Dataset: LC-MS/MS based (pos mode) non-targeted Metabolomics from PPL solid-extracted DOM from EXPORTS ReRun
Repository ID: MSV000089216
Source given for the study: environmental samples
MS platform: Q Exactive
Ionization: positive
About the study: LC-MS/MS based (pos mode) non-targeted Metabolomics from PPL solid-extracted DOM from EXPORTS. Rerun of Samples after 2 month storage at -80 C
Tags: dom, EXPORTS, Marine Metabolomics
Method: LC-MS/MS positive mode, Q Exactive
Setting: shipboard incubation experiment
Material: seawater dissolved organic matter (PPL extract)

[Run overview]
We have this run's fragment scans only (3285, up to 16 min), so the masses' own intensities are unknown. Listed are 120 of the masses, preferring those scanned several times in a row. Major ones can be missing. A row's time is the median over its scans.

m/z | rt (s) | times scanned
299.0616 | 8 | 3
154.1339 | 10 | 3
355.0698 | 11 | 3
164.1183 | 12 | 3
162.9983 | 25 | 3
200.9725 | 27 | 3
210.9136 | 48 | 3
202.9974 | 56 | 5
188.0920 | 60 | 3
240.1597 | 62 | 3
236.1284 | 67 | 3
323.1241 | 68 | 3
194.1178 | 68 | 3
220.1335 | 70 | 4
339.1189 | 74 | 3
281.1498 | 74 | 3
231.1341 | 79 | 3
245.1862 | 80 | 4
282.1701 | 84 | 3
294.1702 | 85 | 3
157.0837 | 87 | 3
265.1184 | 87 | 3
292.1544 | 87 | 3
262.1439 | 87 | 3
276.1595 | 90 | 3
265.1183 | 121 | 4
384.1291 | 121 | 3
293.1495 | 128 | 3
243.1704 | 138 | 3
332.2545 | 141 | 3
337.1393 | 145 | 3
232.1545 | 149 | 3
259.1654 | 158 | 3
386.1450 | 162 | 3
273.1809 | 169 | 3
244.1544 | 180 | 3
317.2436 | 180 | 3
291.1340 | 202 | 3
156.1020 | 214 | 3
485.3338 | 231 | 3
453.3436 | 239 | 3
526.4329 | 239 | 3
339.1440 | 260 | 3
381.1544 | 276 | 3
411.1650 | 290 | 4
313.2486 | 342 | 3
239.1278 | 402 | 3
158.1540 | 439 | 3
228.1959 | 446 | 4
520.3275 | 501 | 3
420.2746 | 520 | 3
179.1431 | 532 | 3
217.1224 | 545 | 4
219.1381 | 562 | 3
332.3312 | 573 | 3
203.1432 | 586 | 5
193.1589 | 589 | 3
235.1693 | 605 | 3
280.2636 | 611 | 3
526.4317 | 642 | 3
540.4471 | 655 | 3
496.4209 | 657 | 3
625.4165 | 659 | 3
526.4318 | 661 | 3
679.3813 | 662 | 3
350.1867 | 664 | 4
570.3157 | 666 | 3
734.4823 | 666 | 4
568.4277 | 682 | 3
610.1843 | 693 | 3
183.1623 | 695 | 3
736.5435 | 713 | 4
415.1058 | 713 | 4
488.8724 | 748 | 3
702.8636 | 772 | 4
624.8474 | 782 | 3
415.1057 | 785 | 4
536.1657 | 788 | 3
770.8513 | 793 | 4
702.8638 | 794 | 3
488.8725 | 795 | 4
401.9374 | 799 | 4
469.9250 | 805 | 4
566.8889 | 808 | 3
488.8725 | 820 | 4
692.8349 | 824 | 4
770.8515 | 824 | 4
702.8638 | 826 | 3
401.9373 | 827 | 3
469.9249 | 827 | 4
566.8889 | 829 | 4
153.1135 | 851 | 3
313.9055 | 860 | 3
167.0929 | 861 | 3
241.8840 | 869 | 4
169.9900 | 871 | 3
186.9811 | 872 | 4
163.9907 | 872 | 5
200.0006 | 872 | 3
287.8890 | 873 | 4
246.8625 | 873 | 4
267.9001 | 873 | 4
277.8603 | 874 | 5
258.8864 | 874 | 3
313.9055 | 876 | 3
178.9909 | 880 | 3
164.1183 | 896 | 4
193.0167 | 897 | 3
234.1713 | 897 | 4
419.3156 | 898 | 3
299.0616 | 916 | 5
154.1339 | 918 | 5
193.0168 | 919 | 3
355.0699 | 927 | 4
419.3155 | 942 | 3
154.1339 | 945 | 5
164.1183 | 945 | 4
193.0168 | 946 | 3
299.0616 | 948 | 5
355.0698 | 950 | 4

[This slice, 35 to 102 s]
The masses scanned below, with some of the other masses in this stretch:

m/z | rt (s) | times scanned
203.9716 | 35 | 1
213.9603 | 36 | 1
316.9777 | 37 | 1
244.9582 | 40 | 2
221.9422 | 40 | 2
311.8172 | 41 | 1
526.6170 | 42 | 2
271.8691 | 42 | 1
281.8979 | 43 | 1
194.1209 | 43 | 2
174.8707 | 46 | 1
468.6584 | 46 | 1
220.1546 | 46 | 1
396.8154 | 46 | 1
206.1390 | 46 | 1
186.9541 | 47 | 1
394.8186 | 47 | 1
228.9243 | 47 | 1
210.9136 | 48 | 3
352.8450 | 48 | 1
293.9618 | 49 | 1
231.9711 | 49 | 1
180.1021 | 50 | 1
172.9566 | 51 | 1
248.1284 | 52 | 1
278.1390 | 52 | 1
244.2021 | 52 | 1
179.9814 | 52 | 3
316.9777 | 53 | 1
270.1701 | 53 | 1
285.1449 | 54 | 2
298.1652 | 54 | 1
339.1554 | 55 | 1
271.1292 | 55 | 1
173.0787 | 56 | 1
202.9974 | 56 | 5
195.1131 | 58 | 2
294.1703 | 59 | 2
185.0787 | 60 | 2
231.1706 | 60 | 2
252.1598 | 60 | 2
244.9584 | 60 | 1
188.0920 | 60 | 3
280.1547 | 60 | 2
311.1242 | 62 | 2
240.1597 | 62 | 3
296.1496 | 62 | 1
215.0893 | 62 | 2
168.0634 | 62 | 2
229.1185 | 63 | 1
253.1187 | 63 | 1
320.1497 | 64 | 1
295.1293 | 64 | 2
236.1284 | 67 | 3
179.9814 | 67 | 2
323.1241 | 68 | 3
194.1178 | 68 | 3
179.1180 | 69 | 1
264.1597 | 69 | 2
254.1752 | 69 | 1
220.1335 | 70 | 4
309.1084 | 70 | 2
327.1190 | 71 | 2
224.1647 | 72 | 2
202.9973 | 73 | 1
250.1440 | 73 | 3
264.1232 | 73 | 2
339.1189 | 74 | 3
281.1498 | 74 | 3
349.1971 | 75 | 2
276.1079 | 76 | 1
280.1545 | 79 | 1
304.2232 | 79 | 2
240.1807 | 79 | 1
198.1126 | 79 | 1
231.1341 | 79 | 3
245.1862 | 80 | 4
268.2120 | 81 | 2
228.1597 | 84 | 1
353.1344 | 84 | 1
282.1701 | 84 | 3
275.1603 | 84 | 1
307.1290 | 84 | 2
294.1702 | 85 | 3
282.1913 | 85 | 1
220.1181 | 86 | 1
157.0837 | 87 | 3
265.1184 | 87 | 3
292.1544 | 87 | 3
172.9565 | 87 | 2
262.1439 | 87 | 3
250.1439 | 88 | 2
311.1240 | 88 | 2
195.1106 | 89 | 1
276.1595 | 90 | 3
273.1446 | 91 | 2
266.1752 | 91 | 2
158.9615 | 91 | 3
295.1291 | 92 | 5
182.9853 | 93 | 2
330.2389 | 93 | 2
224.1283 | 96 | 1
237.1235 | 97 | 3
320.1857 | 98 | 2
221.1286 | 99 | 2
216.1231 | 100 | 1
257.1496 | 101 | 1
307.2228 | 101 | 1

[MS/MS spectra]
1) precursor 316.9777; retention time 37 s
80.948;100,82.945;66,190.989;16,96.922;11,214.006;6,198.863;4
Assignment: Reads as inorganic or metal-containing ion. Estimated probability 0.80.

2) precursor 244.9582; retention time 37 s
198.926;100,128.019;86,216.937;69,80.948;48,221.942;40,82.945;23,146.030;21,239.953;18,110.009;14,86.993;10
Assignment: Reads as inorganic or metal-containing ion. Estimated probability 0.80.

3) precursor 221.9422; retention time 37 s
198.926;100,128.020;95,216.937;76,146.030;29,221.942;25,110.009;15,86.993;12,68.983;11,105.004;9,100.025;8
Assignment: Reads as metal adduct ion. Estimated probability 0.58.

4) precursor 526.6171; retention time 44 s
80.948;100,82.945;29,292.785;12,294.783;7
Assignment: Reads as inorganic or metal-containing ion. Estimated probability 0.80.

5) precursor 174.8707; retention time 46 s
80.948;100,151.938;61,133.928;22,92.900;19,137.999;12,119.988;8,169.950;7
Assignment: Reads as inorganic or metal-containing ion. Estimated probability 0.80.

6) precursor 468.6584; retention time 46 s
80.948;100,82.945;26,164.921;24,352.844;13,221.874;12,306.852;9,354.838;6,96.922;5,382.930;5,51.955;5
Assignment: Reads as inorganic or metal-containing ion. Estimated probability 0.80.

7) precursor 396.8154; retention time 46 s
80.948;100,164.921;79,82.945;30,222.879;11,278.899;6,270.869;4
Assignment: Reads as inorganic or metal-containing ion. Estimated probability 0.80.

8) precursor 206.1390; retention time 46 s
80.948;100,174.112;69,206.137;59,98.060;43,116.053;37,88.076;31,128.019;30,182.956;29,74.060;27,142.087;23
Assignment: The ion is C9H20NO4+. A better scan would help confirm this.

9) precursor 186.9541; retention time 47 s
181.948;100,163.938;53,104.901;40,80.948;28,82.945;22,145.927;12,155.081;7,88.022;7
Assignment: Reads as inorganic or metal-containing ion. Estimated probability 0.80.

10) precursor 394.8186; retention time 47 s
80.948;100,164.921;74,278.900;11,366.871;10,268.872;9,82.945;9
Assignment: Reads as inorganic or metal-containing ion. Estimated probability 0.80.

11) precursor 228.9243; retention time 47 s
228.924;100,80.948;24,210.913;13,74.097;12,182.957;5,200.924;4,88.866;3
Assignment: Reads as inorganic or metal-containing ion. A better scan would help confirm this. Estimated probability 0.78.

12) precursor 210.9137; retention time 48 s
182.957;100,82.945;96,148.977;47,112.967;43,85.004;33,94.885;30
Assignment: Reads as inorganic or metal-containing ion. Estimated probability 0.65.

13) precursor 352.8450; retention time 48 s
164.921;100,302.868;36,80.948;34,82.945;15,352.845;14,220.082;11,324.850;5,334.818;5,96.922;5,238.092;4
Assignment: Reads as inorganic or metal-containing ion. Estimated probability 0.80.

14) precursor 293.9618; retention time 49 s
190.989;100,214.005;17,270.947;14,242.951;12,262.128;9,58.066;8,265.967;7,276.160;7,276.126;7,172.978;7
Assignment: Reads as inorganic or metal-containing ion. A better scan would help confirm this. Estimated probability 0.78.

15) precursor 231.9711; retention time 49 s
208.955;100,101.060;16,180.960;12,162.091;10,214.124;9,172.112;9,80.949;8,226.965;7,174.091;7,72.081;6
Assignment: Reads as inorganic or metal-containing ion. A better scan would help confirm this. Estimated probability 0.78.

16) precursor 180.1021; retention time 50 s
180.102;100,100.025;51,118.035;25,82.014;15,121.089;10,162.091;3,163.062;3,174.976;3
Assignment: Tentative composition C10H14NO2+. Possibly formed in the source.

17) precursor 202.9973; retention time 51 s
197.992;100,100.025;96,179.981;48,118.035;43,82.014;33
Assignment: Likely magnesium adduct ion: MgC4H7N2O4S+. Estimated probability 0.50.

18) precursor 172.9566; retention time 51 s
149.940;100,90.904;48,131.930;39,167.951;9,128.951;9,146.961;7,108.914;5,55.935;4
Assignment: Reads as inorganic or metal-containing ion. Estimated probability 0.80.

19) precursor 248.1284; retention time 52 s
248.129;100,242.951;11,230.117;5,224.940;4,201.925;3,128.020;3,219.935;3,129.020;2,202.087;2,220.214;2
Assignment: Tentative composition C14H18NO3+. This ion alone may not settle the call.

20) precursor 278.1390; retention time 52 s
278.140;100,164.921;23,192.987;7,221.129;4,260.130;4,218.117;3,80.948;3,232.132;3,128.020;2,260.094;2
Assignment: Tentative composition C15H20NO4+.

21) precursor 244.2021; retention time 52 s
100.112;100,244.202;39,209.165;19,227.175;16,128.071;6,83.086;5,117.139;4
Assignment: Tentatively N'-(6-aminohexyl)hexanediamide, NCCCCCCNC(=O)CCCCC(N)=O (C12H25N3O2, [M+H]+). Estimated probability 0.52.
Fragment ions: 83.086 C6H11+; 100.112 C6H14N+; 117.139 C6H17N2+; 128.071 C6H10NO2+; 209.165 C12H21N2O+; 227.175 C12H23N2O2+; 244.202 C12H26N3O2+ precursor
Candidates for C12H25N3O2 [M+H]+, with the chance of each: N'-(6-aminohexyl)hexanediamide, NCCCCCCNC(=O)CCCCC(N)=O: 0.52; other: 0.48

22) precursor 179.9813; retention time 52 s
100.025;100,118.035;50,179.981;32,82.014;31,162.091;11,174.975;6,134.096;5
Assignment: Losses from the precursor: SO3 to 100.025. No confident formula. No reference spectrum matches.

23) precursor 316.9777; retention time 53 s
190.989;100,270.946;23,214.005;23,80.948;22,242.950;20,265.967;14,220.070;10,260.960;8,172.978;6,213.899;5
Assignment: Reads as inorganic or metal-containing ion. Estimated probability 0.80.

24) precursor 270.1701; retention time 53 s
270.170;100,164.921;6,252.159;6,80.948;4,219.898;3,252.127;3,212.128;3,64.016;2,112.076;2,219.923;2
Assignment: Tentative composition C14H24NO4+. A better scan would help confirm this.

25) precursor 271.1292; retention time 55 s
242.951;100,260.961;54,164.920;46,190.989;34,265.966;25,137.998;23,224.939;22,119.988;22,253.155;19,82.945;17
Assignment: Tentative composition C12H19N2O5+. This ion alone may not settle the call. Some main peaks are unassigned, so the spectrum may be mixed.

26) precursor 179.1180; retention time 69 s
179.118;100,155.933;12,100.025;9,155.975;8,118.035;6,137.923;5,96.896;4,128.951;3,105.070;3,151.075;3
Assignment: Tentative composition C10H15N2O+. This spectrum alone may not be enough to confirm it.

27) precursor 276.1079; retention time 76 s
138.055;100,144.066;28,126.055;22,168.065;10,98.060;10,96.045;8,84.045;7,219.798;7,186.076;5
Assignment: The ion is C11H18NO7+. Estimated probability 1.00. Likely class: Organooxygen compounds.
Fragment ions: 84.045 C4H6NO+; 96.045 C5H6NO+; 98.060 C5H8NO+; 126.055 C6H8NO2+; 138.055 C7H8NO2+; 144.066 C6H10NO3+; 168.065 C8H10NO3+; 186.076 C8H12NO4+

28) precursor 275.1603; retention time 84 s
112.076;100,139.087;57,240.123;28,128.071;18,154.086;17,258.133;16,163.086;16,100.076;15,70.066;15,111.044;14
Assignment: The ion is C12H23N2O5+. Estimated probability 0.95.
Fragment ions: 70.066 C4H8N+; 100.076 C5H10NO+; 111.044 C6H7O2+; 112.076 C6H10NO+; 128.071 C6H10NO2+; 139.087 C7H11N2O+; 154.086 C8H12NO2+; 163.086 C9H11N2O+; 240.123 C12H18NO4+; 258.133 C12H20NO5+

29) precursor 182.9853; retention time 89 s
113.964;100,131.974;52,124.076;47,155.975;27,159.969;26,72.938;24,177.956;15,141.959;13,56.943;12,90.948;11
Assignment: Reads as inorganic or metal-containing ion. Estimated probability 0.80.

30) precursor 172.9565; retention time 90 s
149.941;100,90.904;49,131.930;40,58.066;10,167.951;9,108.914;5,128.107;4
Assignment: Reads as inorganic or metal-containing ion. Estimated probability 0.80.

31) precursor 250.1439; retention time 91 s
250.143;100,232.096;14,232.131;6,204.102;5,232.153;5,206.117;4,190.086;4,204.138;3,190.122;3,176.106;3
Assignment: Tentative composition C14H20NO3+.

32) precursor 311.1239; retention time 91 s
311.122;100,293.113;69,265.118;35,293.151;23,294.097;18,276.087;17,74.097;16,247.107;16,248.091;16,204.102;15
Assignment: Losses from the precursor: NH3 to 294.097, H2O + NH3 to 276.087. By mass alone: 74.097 C4H12N+. No confident formula. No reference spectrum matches.

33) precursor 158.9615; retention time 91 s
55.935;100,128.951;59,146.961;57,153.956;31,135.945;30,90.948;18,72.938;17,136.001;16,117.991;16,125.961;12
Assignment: Reads as salt cluster ion. Estimated probability 0.80.

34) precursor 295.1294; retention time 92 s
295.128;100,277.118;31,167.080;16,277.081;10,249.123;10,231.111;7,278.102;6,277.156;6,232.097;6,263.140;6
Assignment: Tentative composition C14H19N2O5+. Estimated probability 0.85.
Fragment ions: 232.097 C13H14NO3+; 277.118 C14H17N2O4+; 295.128 C14H19N2O5+ precursor

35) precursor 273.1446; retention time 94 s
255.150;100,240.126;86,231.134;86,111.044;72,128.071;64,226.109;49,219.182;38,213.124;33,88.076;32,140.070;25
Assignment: Tentative composition C12H21N2O5+. A better scan would help confirm this. Estimated probability 0.76.
Fragment ions: 88.076 C4H10NO+; 111.044 C6H7O2+; 128.071 C6H10NO2+; 140.070 C7H10NO2+; 213.124 C10H17N2O3+; 226.109 C11H16NO4+; 231.134 C10H19N2O4+

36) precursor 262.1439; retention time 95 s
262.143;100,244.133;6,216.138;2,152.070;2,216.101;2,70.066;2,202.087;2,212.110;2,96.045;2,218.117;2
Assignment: Likely formula C15H19NO3 ([M+H]+, ion C15H20NO3+).

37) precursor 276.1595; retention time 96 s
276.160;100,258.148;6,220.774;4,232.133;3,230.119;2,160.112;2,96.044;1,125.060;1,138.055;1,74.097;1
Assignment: The ion is C16H22NO3+.

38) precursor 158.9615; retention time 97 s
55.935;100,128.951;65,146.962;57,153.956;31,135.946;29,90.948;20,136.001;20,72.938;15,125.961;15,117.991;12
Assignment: Reads as salt cluster ion. Estimated probability 0.80.

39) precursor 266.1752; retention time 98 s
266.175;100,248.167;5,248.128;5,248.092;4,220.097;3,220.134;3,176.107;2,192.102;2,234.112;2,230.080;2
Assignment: Likely formula C15H23NO3 ([M+H]+, ion C15H24NO3+).

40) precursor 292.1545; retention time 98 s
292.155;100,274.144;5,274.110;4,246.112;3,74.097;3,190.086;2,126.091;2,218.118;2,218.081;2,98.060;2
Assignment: Likely formula C16H21NO4 ([M+H]+, ion C16H22NO4+). Estimated probability 0.71.
Fragment ions: 74.097 C4H12N+; 98.060 C5H8NO+; 126.091 C7H12NO+; 190.086 C11H12NO2+; 218.118 C13H16NO2+; 274.144 C16H20NO3+; 292.155 C16H22NO4+ precursor

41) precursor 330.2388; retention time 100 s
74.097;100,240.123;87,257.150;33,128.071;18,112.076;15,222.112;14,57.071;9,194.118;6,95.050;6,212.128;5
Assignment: The ion is C16H32N3O4+. A better scan would help confirm this. Estimated probability 0.92.
Fragment ions: 57.071 C4H9+; 74.097 C4H12N+; 95.050 C6H7O+; 112.076 C6H10NO+; 128.071 C6H10NO2+; 212.128 C11H18NO3+; 257.150 C12H21N2O4+

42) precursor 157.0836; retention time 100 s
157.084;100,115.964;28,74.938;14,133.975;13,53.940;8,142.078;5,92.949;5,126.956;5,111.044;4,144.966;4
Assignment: By mass alone: 111.044 C6H7O2+. No confident formula. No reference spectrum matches.

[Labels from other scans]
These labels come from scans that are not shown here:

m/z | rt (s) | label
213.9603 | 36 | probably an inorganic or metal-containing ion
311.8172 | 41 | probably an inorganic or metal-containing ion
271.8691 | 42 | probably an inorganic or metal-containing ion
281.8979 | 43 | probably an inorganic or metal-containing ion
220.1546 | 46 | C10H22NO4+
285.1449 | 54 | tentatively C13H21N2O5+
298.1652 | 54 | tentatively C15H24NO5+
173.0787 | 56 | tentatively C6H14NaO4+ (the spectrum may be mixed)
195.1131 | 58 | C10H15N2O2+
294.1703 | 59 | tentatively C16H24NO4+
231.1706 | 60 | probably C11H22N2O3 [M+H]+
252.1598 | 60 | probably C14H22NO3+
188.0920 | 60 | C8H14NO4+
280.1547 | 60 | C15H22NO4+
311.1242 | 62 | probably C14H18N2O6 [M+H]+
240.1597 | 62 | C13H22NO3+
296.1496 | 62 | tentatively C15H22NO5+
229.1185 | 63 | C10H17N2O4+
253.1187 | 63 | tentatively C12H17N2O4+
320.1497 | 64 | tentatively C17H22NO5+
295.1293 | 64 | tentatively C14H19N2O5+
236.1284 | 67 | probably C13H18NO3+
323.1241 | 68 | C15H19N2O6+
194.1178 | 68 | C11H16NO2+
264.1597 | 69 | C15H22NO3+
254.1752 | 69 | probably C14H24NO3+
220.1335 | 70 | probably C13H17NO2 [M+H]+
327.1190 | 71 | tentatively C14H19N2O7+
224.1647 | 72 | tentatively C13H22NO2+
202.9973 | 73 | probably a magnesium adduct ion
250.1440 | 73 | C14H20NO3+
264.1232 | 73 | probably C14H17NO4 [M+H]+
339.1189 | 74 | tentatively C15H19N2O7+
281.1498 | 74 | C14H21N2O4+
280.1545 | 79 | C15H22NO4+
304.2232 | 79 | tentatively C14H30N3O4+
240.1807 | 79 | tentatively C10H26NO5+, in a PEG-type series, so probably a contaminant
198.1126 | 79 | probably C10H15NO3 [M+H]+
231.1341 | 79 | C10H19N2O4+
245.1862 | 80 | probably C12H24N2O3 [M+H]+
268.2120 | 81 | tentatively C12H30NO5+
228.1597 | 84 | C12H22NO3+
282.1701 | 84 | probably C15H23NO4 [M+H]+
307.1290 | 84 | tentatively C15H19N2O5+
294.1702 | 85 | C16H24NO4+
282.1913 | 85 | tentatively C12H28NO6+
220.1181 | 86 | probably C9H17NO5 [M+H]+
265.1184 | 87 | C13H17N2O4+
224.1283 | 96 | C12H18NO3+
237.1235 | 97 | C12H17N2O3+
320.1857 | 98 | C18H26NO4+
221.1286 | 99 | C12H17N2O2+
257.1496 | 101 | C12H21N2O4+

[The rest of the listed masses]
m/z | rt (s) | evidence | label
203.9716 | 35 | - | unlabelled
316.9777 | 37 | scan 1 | probably an inorganic or metal-containing ion
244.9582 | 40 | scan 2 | probably an inorganic or metal-containing ion
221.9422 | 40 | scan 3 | probably a metal adduct ion
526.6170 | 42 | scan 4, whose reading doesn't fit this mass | unlabelled
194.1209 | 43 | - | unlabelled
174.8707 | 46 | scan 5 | probably an inorganic or metal-containing ion
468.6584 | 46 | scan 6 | probably an inorganic or metal-containing ion
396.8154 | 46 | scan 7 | probably an inorganic or metal-containing ion
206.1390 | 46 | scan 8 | probably C9H20NO4+
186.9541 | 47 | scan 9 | probably an inorganic or metal-containing ion
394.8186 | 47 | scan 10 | probably an inorganic or metal-containing ion
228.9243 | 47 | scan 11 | probably an inorganic or metal-containing ion
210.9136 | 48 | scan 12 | probably an inorganic or metal-containing ion
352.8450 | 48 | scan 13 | probably an inorganic or metal-containing ion
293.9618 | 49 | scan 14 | probably an inorganic or metal-containing ion
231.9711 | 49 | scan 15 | probably an inorganic or metal-containing ion
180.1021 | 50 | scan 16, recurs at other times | tentatively C10H14NO2+ (perhaps background, or a peak's tail)
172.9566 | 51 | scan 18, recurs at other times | probably an inorganic or metal-containing ion (perhaps background, or a peak's tail)
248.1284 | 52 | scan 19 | tentatively C14H18NO3+
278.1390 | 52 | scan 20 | tentatively C15H20NO4+
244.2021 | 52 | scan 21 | tentatively N'-(6-aminohexyl)hexanediamide, C12H25N3O2 [M+H]+, usually a lab contaminant
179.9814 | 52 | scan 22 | unlabelled
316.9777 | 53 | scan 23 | probably an inorganic or metal-containing ion
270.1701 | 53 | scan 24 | tentatively C14H24NO4+
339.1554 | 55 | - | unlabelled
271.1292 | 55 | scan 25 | tentatively C12H19N2O5+ (the spectrum may be mixed)
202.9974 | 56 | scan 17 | probably a magnesium adduct ion
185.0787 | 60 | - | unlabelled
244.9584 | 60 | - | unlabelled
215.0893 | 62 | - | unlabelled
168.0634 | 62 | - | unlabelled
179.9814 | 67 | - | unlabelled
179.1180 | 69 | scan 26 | tentatively C10H15N2O+
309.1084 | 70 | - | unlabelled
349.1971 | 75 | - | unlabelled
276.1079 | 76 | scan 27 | C11H18NO7+
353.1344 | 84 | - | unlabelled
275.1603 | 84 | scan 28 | C12H23N2O5+
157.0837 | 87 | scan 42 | unlabelled
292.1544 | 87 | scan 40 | probably C16H21NO4 [M+H]+
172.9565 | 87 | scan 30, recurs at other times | probably an inorganic or metal-containing ion (perhaps background, or a peak's tail)
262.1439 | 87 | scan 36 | probably C15H19NO3 [M+H]+
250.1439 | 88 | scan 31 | tentatively C14H20NO3+
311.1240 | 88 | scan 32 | unlabelled
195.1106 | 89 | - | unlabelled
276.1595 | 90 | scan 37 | probably C16H22NO3+
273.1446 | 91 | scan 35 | tentatively C12H21N2O5+
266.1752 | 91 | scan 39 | probably C15H23NO3 [M+H]+
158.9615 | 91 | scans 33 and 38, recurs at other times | probably a salt cluster ion (perhaps background, or a peak's tail)
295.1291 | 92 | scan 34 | tentatively C14H19N2O5+
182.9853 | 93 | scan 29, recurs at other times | probably an inorganic or metal-containing ion (perhaps background, or a peak's tail)
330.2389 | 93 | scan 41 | probably C16H32N3O4+
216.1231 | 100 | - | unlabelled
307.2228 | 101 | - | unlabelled